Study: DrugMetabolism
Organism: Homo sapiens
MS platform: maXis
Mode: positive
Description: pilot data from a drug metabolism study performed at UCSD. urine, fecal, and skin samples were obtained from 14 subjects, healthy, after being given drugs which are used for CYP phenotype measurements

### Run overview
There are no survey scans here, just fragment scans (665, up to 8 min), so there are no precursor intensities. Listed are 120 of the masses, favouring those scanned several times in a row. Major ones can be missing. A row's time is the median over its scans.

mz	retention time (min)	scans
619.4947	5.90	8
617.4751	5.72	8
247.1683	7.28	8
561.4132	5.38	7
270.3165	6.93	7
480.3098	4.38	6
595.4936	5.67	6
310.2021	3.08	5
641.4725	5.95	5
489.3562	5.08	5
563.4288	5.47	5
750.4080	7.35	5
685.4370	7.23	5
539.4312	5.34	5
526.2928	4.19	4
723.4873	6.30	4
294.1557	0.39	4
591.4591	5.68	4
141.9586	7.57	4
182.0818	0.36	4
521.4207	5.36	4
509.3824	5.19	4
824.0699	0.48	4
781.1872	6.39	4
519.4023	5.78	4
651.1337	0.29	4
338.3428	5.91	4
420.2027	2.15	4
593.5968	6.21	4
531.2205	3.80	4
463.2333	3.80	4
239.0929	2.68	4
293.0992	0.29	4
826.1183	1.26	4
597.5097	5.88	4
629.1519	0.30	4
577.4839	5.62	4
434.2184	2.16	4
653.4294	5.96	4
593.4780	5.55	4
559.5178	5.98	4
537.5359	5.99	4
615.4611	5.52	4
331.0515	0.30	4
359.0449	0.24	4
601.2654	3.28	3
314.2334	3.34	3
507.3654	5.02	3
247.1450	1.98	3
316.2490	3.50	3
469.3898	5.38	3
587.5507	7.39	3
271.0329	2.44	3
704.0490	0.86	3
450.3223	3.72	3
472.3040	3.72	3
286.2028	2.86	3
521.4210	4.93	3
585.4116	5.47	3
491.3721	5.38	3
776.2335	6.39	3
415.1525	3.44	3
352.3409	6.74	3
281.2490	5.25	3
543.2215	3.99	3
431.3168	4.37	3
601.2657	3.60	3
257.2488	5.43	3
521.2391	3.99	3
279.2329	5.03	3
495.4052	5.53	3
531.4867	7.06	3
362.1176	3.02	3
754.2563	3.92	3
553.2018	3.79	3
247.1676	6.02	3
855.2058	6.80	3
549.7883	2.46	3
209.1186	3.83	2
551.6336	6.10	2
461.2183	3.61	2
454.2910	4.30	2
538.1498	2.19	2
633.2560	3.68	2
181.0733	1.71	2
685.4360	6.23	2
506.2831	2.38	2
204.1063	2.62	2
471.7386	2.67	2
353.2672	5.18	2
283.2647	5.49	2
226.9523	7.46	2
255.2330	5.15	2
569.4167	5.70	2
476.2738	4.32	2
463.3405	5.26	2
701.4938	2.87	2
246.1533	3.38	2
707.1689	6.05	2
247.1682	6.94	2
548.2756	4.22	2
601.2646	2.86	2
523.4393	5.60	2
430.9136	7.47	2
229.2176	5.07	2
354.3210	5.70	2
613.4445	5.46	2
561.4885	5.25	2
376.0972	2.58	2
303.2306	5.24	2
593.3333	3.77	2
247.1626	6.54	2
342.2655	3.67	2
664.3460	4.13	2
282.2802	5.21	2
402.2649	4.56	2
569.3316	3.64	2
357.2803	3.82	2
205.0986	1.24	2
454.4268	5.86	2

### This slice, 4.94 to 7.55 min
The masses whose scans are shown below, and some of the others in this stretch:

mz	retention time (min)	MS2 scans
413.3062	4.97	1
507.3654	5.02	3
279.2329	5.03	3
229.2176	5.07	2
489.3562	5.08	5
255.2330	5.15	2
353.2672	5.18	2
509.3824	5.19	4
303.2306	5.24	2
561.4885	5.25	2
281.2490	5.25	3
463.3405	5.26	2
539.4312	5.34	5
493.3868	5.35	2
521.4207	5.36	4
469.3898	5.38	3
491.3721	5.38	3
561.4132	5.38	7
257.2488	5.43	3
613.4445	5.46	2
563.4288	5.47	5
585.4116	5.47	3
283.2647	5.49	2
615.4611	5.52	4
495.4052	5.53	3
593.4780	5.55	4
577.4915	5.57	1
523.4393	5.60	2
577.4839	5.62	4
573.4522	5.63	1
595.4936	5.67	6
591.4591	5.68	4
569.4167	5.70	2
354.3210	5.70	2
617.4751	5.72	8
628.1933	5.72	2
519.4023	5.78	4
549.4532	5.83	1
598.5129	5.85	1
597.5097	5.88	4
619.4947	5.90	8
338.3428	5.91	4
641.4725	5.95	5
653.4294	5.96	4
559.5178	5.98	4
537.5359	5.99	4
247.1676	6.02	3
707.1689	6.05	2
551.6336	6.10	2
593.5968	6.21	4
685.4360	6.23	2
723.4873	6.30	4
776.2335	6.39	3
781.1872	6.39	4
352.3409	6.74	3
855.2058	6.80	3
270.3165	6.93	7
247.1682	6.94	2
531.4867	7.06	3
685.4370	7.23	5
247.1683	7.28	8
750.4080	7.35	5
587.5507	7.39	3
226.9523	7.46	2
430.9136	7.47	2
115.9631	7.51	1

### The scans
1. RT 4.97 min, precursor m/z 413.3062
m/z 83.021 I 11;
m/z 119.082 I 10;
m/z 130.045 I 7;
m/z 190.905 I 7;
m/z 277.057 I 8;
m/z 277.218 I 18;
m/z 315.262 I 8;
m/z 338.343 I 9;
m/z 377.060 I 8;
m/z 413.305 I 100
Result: Ion formula probably C27H41O3+. A better scan would help confirm this.

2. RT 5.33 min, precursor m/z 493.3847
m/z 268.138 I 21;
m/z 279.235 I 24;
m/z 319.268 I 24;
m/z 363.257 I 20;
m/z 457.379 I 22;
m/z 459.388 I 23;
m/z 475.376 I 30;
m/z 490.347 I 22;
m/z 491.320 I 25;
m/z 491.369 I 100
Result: Ion formula probably C30H53O5+. A better scan would help confirm this. Much of the strong signal is not assigned to this ion.

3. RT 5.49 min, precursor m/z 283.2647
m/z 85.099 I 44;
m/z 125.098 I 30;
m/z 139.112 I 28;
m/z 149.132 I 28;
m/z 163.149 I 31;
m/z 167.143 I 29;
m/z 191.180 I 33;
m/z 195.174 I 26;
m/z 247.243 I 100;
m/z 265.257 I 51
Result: The ion is C18H35O2+. Estimated probability 0.95.
Structure candidates for C18H34O2 [M+H]+, most likely first:
5-tetradecyloxolan-2-one, CCCCCCCCCCCCCCC1CCC(=O)O1, p=4%
other, p=96%
Annotated peaks:
85.099 C6H13+ (C12H22O2 lost)
139.112 C9H15O+ (C9H20O lost)
149.132 C11H17+
167.143 C11H19O+ (C7H16O lost)
195.174 C13H23O+ (C5H12O lost)
247.243 C18H31+ (2 H2O lost)

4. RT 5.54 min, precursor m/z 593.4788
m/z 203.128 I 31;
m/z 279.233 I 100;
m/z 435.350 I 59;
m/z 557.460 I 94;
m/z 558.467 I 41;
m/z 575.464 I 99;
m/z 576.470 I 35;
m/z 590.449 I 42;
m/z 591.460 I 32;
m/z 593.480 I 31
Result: The ion is C36H65O6+. Estimated probability 0.95.
Annotated peaks:
203.128 C10H19O4+
279.233 C18H31O2+
557.460 C36H61O4+ (2 H2O lost)
575.464 C36H63O5+ (H2O lost)
593.480 precursor

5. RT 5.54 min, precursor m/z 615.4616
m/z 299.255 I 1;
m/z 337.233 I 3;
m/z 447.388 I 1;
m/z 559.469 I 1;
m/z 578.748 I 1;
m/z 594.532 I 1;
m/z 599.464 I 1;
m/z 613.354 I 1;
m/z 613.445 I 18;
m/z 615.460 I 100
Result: Ion formula probably C36H64NaO6+. A better scan would help confirm this.

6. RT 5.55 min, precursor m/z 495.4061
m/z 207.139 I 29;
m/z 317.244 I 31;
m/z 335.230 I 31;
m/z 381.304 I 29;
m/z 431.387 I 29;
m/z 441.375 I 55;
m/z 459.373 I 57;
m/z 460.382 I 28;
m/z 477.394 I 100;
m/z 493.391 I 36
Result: Ion formula probably C30H55O5+. Much of the strong signal is not assigned to this ion.

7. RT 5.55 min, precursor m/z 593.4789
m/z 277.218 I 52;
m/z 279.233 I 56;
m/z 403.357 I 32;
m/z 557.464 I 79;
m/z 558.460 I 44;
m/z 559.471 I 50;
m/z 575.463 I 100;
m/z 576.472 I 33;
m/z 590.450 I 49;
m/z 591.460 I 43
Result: Ion formula probably C36H65O6+. Estimated probability 0.53.
Annotated peaks:
279.233 C18H31O2+
403.357 C27H47O2+ (C9H18O4 lost)
575.463 C36H63O5+ (H2O lost)

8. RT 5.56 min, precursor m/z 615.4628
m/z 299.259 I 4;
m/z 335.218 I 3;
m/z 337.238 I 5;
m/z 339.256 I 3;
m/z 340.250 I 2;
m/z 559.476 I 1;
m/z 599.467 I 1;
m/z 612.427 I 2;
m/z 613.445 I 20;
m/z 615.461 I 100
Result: Ion formula probably C38H63O6+. A better scan would help confirm this.

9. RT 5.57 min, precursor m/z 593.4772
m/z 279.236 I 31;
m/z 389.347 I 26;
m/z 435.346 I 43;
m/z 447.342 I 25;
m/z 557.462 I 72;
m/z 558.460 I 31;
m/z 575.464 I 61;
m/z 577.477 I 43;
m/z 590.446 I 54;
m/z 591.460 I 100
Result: Ion formula probably C36H65O6+.

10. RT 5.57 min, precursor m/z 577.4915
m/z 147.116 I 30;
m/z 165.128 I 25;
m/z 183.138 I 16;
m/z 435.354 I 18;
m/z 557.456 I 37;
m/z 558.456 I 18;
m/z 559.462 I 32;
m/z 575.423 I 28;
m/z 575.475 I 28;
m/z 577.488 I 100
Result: Fragments with one fitting formula: 165.128 C11H17O+.

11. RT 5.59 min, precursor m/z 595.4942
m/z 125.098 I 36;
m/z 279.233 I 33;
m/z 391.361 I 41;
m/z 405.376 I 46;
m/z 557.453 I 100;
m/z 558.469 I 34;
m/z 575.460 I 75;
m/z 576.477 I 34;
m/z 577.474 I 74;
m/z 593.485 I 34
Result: Ion formula probably C36H67O6+. A better scan would help confirm this.

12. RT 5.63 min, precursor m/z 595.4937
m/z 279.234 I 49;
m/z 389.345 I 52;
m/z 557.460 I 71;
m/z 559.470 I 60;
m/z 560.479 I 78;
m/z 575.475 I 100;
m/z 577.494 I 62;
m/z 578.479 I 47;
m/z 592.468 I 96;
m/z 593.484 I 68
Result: Ion formula probably C36H67O6+. A better scan would help confirm this.

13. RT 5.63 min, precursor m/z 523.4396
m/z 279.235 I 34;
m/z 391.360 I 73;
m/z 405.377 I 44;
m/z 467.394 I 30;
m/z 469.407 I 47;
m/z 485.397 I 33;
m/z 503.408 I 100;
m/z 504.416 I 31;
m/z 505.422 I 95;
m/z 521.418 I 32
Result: Ion formula probably C32H59O5+. A better scan would help confirm this.

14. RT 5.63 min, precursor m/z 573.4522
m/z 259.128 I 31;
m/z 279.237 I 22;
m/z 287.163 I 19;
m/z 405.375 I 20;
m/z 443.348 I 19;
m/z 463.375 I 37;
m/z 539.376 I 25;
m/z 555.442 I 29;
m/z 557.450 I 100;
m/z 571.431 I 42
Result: Neutral losses: H2O to 555.442.

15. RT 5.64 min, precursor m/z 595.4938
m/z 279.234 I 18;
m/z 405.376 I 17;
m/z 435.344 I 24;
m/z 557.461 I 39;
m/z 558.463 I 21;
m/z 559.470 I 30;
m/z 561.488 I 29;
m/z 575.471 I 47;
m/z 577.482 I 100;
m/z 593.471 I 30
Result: Ion formula probably C36H67O6+.

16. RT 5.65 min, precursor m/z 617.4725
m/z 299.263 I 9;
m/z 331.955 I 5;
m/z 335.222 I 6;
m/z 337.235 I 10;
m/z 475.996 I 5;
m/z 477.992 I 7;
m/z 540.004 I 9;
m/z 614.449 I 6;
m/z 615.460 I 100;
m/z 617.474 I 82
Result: Ion formula probably C36H66NaO6+.

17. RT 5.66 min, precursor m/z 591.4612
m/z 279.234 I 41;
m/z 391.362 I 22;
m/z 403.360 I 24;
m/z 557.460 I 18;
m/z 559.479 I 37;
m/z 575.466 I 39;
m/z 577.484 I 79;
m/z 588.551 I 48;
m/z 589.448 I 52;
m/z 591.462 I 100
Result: Ion formula probably C36H63O6+. A better scan would help confirm this.

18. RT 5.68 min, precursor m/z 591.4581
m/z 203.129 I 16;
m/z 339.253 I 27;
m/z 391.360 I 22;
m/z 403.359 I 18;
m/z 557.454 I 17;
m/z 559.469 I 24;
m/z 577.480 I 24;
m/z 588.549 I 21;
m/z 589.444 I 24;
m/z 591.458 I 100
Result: Ion formula probably C36H63O6+. A better scan would help confirm this.

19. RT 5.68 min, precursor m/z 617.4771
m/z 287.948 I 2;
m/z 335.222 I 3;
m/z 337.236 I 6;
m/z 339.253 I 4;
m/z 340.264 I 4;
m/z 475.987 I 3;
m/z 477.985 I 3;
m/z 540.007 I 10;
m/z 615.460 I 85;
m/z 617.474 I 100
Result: Ion formula probably C36H66NaO6+. Another ion of the same compound would help confirm this.

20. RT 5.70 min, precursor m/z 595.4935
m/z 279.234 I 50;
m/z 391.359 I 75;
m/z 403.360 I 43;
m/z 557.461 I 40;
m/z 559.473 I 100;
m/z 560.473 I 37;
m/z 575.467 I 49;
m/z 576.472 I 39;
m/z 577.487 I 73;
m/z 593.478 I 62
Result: Ion formula probably C36H67O6+. Estimated probability 0.76.
Annotated peaks:
391.359 C26H47O2+
559.473 C36H63O4+ (2 H2O lost)

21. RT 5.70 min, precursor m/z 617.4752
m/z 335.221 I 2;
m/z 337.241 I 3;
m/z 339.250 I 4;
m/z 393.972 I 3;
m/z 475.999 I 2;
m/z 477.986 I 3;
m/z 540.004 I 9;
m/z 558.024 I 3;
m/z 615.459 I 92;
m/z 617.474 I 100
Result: Ion formula probably C36H66NaO6+. Another ion of the same compound would help confirm this.

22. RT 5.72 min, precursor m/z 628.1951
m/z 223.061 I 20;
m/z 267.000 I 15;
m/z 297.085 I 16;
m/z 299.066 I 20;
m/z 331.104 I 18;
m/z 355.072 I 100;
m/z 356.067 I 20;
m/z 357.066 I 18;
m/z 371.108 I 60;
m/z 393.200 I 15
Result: Likely siloxane background ion. A better scan would help confirm this. Estimated probability 0.93.

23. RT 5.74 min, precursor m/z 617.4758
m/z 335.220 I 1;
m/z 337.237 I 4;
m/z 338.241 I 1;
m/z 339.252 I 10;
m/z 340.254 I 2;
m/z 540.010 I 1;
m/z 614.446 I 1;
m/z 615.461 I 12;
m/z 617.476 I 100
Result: C36H66NaO6+; most likely C36H66O6 as [M+Na]+. No structure assigned.

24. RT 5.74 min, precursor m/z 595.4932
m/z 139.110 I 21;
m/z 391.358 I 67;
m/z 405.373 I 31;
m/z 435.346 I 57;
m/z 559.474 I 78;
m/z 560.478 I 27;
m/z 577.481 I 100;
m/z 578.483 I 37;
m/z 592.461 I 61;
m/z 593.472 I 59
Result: Appears at about the same time as scan 23, and the two masses fit one molecule, C36H66O6, as [M+Na]+ there and [M+H]+ here. So this ion is probably C36H67O6+.
Annotated peaks:
139.110 C9H15O+
391.358 C26H47O2+
405.373 C27H49O2+ (C9H18O4 lost)
435.346 C27H47O4+ (C9H20O2 lost)
559.474 C36H63O4+ (2 H2O lost)
577.481 C36H65O5+ (H2O lost)

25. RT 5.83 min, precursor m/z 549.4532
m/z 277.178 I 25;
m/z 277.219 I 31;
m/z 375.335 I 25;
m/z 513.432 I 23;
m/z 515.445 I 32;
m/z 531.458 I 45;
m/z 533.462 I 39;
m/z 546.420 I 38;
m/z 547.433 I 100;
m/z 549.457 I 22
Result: Neutral losses: 2 H2O to 513.432.

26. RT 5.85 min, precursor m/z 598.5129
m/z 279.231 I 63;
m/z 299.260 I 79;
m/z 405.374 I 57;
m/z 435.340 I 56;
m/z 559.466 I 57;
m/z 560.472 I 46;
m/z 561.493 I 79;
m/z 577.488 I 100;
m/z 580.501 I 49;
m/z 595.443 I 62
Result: Ion formula probably C36H69O6+. What was isolated is the M+1 isotope of that ion.

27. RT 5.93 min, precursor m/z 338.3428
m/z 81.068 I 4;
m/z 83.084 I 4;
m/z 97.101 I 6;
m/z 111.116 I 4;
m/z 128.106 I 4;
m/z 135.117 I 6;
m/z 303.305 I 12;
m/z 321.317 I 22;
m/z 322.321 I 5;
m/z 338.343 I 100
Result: FA 22:1 amide, C22H43NO, [M+H]+ (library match). Compound class: fatty acid amide.
Annotated peaks:
81.068 C6H9+
83.084 C6H11+
97.101 C7H13+
111.116 C8H15+
128.106 C7H14NO+
135.117 C10H15+
303.305 C22H39+ (H2O + NH3 lost)
338.343 precursor

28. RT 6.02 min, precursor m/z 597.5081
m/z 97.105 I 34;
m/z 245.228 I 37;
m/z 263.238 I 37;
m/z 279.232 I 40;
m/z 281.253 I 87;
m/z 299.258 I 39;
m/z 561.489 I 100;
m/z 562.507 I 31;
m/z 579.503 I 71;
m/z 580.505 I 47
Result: Ion formula probably C36H69O6+.

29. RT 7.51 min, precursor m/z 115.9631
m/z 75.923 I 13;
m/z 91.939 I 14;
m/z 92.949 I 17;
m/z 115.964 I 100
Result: Likely inorganic or metal-containing ion. A better scan would help confirm this. Estimated probability 0.77.

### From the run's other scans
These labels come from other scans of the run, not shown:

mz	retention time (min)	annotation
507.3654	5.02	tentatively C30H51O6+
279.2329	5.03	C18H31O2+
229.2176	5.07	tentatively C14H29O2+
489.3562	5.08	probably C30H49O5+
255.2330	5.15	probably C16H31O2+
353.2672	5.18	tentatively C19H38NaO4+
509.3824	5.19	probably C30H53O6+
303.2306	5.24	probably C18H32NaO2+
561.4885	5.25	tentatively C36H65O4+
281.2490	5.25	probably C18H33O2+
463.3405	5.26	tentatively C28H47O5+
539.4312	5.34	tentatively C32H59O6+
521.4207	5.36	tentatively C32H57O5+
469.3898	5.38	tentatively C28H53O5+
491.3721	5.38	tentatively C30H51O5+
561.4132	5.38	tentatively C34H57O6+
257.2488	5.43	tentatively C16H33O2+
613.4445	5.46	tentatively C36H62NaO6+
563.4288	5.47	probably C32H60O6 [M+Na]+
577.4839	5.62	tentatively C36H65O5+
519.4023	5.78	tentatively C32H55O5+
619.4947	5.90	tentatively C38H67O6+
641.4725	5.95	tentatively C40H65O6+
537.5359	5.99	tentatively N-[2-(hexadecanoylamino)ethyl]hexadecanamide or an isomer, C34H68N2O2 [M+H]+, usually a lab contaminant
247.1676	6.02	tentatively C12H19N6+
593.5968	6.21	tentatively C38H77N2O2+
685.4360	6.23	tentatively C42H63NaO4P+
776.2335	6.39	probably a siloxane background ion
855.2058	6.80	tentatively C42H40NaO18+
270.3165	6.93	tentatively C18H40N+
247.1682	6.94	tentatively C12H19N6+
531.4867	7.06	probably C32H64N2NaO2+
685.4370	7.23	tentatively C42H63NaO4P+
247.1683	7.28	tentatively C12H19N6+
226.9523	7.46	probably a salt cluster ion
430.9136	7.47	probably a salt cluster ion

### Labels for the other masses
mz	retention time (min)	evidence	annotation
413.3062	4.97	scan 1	tentatively C27H41O3+
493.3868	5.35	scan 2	tentatively C30H53O5+ (the spectrum may be mixed)
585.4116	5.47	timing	probably [M+2Na-H]+ of the molecule that gives 563.4288 (C32H60O6)
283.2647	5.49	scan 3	C18H35O2+
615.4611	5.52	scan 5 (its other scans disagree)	tentatively C36H64NaO6+
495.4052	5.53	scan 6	tentatively C30H55O5+ (the spectrum may be mixed)
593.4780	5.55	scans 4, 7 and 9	C36H65O6+
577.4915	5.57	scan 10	not assigned
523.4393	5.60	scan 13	tentatively C32H59O5+
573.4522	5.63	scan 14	not assigned
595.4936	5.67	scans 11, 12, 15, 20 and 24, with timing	probably [M+H]+ of the molecule that gives 617.4751 (C36H66O6)
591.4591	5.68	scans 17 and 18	tentatively C36H63O6+
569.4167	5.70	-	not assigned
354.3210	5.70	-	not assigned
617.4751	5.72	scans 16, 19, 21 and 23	probably C36H66O6 [M+Na]+
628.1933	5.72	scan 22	probably a siloxane background ion
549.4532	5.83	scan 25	not assigned
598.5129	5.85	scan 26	perhaps an isotope peak of C36H69O6+
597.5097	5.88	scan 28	tentatively C36H69O6+
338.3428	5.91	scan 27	putatively FA 22:1 amide, C22H43NO [M+H]+, usually a lab contaminant
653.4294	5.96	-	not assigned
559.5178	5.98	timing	probably [M+Na]+ of the molecule that gives 537.5359 (tentatively N-[2-(hexadecanoylamino)ethyl]hexadecanamide or an isomer), usually a lab contaminant
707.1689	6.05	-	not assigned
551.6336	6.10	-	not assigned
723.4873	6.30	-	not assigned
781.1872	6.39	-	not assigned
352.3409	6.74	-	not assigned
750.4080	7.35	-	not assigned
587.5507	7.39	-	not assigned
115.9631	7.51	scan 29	probably an inorganic or metal-containing ion

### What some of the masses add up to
- At 5.47 min, 2 masses probably come from one molecule, C32H60O6: 563.4288 [M+Na]+ and 585.4116 [M+2Na-H]+.
- At 5.72 min, 2 masses probably come from one molecule, C36H66O6: 617.4751 [M+Na]+ and 595.4936 [M+H]+.
- At 5.99 min, 2 masses probably come from one molecule, tentatively N-[2-(hexadecanoylamino)ethyl]hexadecanamide or an isomer (C34H68N2O2), usually a lab contaminant: 537.5359 [M+H]+ and 559.5178 [M+Na]+.